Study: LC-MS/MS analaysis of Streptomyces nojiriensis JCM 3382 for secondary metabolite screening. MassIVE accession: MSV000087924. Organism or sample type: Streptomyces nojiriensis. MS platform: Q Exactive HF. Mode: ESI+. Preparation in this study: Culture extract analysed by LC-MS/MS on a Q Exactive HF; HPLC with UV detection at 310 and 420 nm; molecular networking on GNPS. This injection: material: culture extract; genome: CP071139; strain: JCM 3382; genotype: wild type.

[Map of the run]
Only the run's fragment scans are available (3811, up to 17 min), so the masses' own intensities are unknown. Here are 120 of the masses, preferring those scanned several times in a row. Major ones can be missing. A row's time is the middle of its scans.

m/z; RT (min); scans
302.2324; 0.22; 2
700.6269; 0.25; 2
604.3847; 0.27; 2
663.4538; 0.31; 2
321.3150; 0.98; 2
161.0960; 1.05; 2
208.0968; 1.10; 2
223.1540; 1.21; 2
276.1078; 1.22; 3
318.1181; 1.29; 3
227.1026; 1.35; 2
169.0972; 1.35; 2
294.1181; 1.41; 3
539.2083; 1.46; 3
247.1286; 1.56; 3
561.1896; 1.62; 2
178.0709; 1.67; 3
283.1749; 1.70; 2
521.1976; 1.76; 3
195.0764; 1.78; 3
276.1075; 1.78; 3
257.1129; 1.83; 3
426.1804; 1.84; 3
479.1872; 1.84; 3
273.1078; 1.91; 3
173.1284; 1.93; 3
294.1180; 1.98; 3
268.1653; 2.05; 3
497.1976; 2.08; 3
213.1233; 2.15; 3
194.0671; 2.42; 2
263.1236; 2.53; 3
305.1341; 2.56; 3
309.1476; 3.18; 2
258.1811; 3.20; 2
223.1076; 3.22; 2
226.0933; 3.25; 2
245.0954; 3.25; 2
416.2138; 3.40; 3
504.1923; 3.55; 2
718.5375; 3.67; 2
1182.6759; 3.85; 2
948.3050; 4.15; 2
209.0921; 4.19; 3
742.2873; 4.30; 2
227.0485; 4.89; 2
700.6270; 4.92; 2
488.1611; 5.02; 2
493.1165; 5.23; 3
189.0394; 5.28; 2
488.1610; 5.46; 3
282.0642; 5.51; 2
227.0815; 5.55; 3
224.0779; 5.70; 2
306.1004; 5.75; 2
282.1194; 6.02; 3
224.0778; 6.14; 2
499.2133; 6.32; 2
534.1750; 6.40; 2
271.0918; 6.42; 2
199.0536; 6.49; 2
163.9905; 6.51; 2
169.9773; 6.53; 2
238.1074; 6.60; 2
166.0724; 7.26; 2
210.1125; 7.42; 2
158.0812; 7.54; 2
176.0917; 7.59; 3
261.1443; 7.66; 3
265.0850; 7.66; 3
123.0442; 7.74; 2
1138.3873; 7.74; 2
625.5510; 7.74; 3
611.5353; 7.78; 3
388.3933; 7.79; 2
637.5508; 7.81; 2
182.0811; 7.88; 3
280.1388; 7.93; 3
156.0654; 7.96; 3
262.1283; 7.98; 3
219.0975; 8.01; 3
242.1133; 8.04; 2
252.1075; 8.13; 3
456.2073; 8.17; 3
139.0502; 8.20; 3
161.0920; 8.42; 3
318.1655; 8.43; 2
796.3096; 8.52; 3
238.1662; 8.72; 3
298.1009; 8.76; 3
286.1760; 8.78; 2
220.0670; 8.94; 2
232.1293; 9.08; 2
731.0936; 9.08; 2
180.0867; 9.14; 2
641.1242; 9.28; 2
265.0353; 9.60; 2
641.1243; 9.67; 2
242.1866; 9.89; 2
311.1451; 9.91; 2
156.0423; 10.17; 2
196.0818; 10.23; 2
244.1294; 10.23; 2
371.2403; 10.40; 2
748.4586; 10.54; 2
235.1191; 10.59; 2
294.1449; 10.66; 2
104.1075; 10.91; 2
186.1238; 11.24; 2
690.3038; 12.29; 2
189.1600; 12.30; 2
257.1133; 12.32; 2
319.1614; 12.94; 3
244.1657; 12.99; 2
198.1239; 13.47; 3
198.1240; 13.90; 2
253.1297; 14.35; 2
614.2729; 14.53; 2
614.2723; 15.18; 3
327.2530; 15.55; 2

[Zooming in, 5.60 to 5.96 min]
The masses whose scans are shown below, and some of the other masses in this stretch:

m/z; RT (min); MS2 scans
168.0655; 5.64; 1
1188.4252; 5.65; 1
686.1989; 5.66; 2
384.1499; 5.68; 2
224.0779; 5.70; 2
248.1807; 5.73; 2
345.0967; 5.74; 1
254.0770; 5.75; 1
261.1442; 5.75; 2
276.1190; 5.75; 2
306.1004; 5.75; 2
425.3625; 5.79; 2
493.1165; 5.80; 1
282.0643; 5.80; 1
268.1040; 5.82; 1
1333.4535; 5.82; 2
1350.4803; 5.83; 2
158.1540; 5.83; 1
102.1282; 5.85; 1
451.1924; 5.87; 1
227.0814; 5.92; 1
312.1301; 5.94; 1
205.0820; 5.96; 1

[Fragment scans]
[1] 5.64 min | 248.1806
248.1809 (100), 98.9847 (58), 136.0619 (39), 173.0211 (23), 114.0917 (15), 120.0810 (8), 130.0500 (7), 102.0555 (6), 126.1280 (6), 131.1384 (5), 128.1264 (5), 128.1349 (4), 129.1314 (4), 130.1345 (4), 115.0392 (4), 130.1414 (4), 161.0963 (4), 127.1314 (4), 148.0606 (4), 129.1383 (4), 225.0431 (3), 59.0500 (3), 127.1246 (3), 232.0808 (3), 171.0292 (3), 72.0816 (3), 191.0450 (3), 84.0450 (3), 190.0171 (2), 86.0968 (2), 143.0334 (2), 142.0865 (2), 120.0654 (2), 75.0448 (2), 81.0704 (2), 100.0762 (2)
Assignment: By mass alone: 130.1345 C6H16N3+, 126.1280 C8H16N+, 114.0917 C6H12NO+.

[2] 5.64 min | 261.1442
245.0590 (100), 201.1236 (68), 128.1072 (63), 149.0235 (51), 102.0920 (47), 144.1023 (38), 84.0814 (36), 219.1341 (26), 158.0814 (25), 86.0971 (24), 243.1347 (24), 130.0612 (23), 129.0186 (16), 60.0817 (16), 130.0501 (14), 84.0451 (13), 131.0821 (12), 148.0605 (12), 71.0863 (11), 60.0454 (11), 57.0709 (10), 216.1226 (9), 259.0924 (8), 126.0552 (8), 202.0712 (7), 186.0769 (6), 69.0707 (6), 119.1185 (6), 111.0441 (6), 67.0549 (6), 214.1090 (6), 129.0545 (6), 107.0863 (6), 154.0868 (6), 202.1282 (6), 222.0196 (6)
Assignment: Ion formula probably C11H21N2O5+.
Peak assignments: 57.0709: C4H9+; 60.0454: C2H6NO+; 60.0817: C3H10N+; 67.0549: C5H7+; 69.0707: C5H9+; 71.0863: C5H11+; 84.0451: C4H6NO+; 84.0814: C5H10N+; 86.0971: C5H12N+; 102.0920: C5H12NO+; 107.0863: C8H11+; 111.0441: C6H7O2+; 119.1185: C5H15N2O+; 126.0552: C6H8NO2+; 128.1072: C7H14NO+; 129.0186: C5H5O4+; 129.0545: C6H9O3+; 130.0501: C5H8NO3+; 131.0821: C5H11N2O2+; 144.1023: C7H14NO2+; 148.0605: C5H10NO4+; 154.0868: C8H12NO2+; 158.0814: C7H12NO3+; 186.0769: C8H12NO4+; 201.1236: C9H17N2O3+; 202.0712: C8H12NO5+; 214.1090: C10H16NO4+; 219.1341: C9H19N2O4+; 243.1347: C11H19N2O4+

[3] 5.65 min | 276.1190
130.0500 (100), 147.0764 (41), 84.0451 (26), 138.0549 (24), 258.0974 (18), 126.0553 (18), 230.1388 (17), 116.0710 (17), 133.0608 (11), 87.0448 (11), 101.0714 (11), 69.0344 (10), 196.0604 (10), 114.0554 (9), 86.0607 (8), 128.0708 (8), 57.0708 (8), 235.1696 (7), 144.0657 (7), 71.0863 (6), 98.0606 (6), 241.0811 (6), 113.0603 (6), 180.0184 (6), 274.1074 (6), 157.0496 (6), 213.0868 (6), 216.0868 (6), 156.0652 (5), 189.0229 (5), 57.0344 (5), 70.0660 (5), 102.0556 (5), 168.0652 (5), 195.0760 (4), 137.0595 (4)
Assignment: The ion is C10H18N3O6+.
Peak assignments: 57.0344: C3H5O+; 57.0708: C4H9+; 69.0344: C4H5O+; 70.0660: C4H8N+; 71.0863: C5H11+; 84.0451: C4H6NO+; 86.0607: C4H8NO+; 87.0448: C4H7O2+; 98.0606: C5H8NO+; 101.0714: C4H9N2O+; 102.0556: C4H8NO2+; 113.0603: C6H9O2+; 114.0554: C5H8NO2+; 116.0710: C5H10NO2+; 126.0553: C6H8NO2+; 128.0708: C6H10NO2+; 130.0500: C5H8NO3+; 133.0608: C4H9N2O3+; 137.0595: C8H9O2+; 138.0549: C7H8NO2+; 144.0657: C6H10NO3+; 147.0764: C5H11N2O3+; 156.0652: C7H10NO3+; 157.0496: C7H9O4+; 168.0652: C8H10NO3+; 196.0604: C9H10NO4+; 213.0868: C9H13N2O4+; 216.0868: C9H14NO5+

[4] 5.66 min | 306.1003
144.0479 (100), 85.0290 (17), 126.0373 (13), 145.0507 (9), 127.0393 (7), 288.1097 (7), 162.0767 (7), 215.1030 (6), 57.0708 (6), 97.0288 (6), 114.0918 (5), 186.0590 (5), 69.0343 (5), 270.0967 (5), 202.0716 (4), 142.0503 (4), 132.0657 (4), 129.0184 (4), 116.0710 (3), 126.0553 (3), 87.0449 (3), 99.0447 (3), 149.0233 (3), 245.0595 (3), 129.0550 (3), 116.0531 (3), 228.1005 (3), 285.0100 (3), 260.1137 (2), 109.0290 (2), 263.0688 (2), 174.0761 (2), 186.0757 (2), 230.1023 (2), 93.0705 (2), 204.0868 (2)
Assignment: C12H20NO6S+; most likely C12H19NO6S as [M+H]+. No structure assigned.
Peak assignments: 57.0708: C4H9+; 69.0343: C4H5O+; 85.0290: C4H5O2+; 97.0288: C5H5O2+; 114.0918: C6H12NO+; 126.0373: C6H8NS+; 127.0393: C6H7O3+; 144.0479: C6H10NOS+; 162.0767: C6H12NO4+; 186.0590: C8H12NO2S+; 202.0716: C8H12NO5+
Candidates for C12H19NO6S [M+H]+, with the chance of each: Cc1ncsc1CCOC1OC(CO)C(O)C(O)C1O (in silico): 21%; Cc1csc(CCOC2OC(CO)C(O)C(O)C2O)n1: 3%; none of these: 76%

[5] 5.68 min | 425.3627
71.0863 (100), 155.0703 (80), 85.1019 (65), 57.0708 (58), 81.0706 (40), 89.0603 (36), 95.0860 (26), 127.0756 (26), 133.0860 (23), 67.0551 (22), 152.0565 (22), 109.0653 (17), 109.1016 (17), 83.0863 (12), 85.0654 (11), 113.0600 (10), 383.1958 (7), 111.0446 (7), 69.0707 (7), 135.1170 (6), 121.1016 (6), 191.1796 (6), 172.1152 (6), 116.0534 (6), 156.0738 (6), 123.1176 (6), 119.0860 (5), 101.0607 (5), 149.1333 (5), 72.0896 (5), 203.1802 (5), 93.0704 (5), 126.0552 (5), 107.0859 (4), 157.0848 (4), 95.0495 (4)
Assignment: Tentatively DINCH, CC(C)CCCCCCOC(=O)C1CCCCC1C(=O)OCCCCCCC(C)C or a related isomer (C26H48O4, [M+H]+).
Peak assignments: 57.0708: C4H9+; 67.0551: C5H7+; 69.0707: C5H9+; 71.0863: C5H11+; 81.0706: C6H9+; 83.0863: C6H11+; 85.0654: C5H9O+; 85.1019: C6H13+; 93.0704: C7H9+; 95.0495: C6H7O+; 95.0860: C7H11+; 101.0607: C5H9O2+; 107.0859: C8H11+; 109.0653: C7H9O+; 109.1016: C8H13+; 111.0446: C6H7O2+; 113.0600: C6H9O2+; 119.0860: C9H11+; 121.1016: C9H13+; 123.1176: C9H15+; 127.0756: C7H11O2+; 135.1170: C10H15+; 149.1333: C11H17+; 155.0703: C8H11O3+; 191.1796: C14H23+; 203.1802: C15H23+

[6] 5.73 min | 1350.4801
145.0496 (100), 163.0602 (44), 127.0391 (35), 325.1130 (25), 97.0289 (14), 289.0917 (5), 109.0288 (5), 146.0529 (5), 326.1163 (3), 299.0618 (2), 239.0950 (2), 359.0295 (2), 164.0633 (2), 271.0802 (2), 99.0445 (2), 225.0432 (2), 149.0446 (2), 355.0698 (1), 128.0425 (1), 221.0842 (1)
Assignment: By mass alone: 127.0391 C6H7O3+, 109.0288 C6H5O2+, 97.0289 C5H5O2+.

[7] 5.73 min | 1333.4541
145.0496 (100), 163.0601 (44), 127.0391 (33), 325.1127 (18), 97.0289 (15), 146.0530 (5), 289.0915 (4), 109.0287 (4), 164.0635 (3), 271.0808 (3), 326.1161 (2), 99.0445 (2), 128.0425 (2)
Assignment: By mass alone: 127.0391 C6H7O3+, 97.0289 C5H5O2+.

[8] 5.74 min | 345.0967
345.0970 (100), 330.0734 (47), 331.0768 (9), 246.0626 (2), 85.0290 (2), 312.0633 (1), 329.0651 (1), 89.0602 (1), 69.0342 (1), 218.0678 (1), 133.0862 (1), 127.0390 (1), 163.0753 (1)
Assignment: The ion is C18H17O7+.

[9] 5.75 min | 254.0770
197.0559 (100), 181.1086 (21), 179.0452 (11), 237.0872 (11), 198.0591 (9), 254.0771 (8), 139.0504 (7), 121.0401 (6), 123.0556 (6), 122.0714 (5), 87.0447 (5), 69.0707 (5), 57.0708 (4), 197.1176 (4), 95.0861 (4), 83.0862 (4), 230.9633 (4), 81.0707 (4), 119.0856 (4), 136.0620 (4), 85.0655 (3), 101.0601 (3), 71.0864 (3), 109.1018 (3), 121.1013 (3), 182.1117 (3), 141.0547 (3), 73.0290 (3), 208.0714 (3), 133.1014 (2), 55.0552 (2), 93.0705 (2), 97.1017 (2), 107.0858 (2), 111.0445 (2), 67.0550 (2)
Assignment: C10H12N3O5+; most likely C10H11N3O5 as [M+H]+. No structure assigned. Class: Carboxylic acids and derivatives.
Peak assignments: 57.0708: C4H9+; 69.0707: C5H9+; 81.0707: C6H9+; 87.0447: C4H7O2+; 95.0861: C7H11+; 121.0401: C6H5N2O+; 122.0714: C6H8N3+; 123.0556: C6H7N2O+; 139.0504: C6H7N2O2+; 179.0452: C8H7N2O3+; 197.0559: C8H9N2O4+; 254.0771: precursor
Candidates for C10H11N3O5 [M+H]+, with the chance of each: O=C(O)CNC(=O)c1c(O)nc2n(c1=O)CCC2 (in silico): 15%; O=C(O)CNC(=O)c1c(O)c2c([nH]c1=O)CNC2: 3%; none of these: 82%

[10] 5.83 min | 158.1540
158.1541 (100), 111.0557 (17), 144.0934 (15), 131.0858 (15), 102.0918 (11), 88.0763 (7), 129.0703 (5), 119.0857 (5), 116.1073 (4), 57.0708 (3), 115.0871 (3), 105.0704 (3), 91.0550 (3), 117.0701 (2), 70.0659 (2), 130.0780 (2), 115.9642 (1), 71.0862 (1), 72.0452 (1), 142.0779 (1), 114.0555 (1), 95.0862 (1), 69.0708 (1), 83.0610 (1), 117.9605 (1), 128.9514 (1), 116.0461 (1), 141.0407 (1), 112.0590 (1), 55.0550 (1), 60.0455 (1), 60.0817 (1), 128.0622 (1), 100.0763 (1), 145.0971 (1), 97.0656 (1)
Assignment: C9H20NO+; most likely C9H19NO as [M+H]+. No structure assigned.

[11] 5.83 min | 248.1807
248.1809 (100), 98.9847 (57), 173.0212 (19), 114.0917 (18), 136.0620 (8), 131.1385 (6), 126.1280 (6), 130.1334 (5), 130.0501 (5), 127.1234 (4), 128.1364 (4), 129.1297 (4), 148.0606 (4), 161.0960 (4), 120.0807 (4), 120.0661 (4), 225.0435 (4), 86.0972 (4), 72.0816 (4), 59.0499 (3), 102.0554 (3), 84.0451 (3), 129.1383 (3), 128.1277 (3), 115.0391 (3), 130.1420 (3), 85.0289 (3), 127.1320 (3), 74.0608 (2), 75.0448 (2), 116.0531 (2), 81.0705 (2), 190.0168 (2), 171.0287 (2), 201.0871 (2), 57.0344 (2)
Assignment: By mass alone: 127.1234 C7H15N2+, 126.1280 C8H16N+, 114.0917 C6H12NO+, 86.0972 C5H12N+.

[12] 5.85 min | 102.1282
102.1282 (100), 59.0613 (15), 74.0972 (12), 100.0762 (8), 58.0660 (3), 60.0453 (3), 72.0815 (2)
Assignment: C6H16N+; most likely C6H15N as [M+H]+. No structure assigned.

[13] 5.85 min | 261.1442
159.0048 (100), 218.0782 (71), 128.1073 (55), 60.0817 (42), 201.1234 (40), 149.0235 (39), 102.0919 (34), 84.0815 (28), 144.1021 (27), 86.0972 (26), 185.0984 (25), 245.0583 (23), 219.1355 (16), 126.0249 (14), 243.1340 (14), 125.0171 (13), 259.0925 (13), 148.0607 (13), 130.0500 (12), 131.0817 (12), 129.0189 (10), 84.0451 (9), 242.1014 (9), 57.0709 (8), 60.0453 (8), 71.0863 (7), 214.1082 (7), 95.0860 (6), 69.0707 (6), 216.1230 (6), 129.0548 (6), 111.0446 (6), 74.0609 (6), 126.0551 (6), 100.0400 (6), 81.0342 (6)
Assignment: Ion formula probably C11H21N2O5+. This ion alone may not settle the call.
Peak assignments: 57.0709: C4H9+; 60.0453: C2H6NO+; 60.0817: C3H10N+; 69.0707: C5H9+; 71.0863: C5H11+; 74.0609: C3H8NO+; 81.0342: C5H5O+; 84.0451: C4H6NO+; 84.0815: C5H10N+; 86.0972: C5H12N+; 95.0860: C7H11+; 100.0400: C4H6NO2+; 102.0919: C5H12NO+; 111.0446: C6H7O2+; 126.0551: C6H8NO2+; 128.1073: C7H14NO+; 129.0189: C5H5O4+; 129.0548: C6H9O3+; 130.0500: C5H8NO3+; 131.0817: C5H11N2O2+; 144.1021: C7H14NO2+; 148.0607: C5H10NO4+; 201.1234: C9H17N2O3+; 214.1082: C10H16NO4+; 216.1230: C10H18NO4+; 219.1355: C9H19N2O4+; 243.1340: C11H19N2O4+

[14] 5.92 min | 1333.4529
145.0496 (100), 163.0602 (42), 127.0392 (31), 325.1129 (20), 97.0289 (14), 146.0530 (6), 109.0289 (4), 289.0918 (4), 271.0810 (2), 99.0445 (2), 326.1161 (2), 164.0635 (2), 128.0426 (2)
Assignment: By mass alone: 127.0392 C6H7O3+, 97.0289 C5H5O2+.

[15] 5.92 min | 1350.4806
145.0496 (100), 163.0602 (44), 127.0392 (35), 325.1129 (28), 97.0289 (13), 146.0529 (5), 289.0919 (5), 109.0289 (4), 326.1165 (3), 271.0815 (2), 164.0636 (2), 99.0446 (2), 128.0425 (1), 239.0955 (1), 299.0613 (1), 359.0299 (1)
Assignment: By mass alone: 127.0392 C6H7O3+, 97.0289 C5H5O2+.

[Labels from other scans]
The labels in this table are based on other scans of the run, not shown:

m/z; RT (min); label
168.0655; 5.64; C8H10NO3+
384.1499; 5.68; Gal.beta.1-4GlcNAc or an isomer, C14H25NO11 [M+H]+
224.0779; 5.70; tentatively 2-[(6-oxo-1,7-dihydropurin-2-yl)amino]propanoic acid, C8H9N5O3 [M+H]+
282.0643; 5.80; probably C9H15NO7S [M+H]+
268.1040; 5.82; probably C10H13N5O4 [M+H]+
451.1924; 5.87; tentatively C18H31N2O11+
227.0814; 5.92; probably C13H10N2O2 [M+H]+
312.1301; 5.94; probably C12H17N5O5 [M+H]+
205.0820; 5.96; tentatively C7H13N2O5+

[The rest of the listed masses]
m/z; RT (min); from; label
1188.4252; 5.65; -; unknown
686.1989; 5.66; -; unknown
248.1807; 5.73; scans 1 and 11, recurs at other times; unknown (perhaps background, or a peak's tail)
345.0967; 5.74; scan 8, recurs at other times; probably C18H17O7+ (perhaps background, or a peak's tail)
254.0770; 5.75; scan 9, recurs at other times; probably C10H11N3O5 [M+H]+ (perhaps background, or a peak's tail)
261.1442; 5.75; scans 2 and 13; tentatively C11H21N2O5+
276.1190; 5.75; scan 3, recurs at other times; C10H18N3O6+ (perhaps background, or a peak's tail)
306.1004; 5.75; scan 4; probably C12H19NO6S [M+H]+
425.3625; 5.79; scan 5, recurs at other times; tentatively DINCH or an isomer, C26H48O4 [M+H]+, usually a lab contaminant (perhaps background, or a peak's tail)
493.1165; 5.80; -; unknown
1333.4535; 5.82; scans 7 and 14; unknown
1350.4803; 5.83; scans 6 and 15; unknown
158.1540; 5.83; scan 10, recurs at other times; probably C9H19NO [M+H]+ (perhaps background, or a peak's tail)
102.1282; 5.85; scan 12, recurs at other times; probably C6H15N [M+H]+ (perhaps background, or a peak's tail)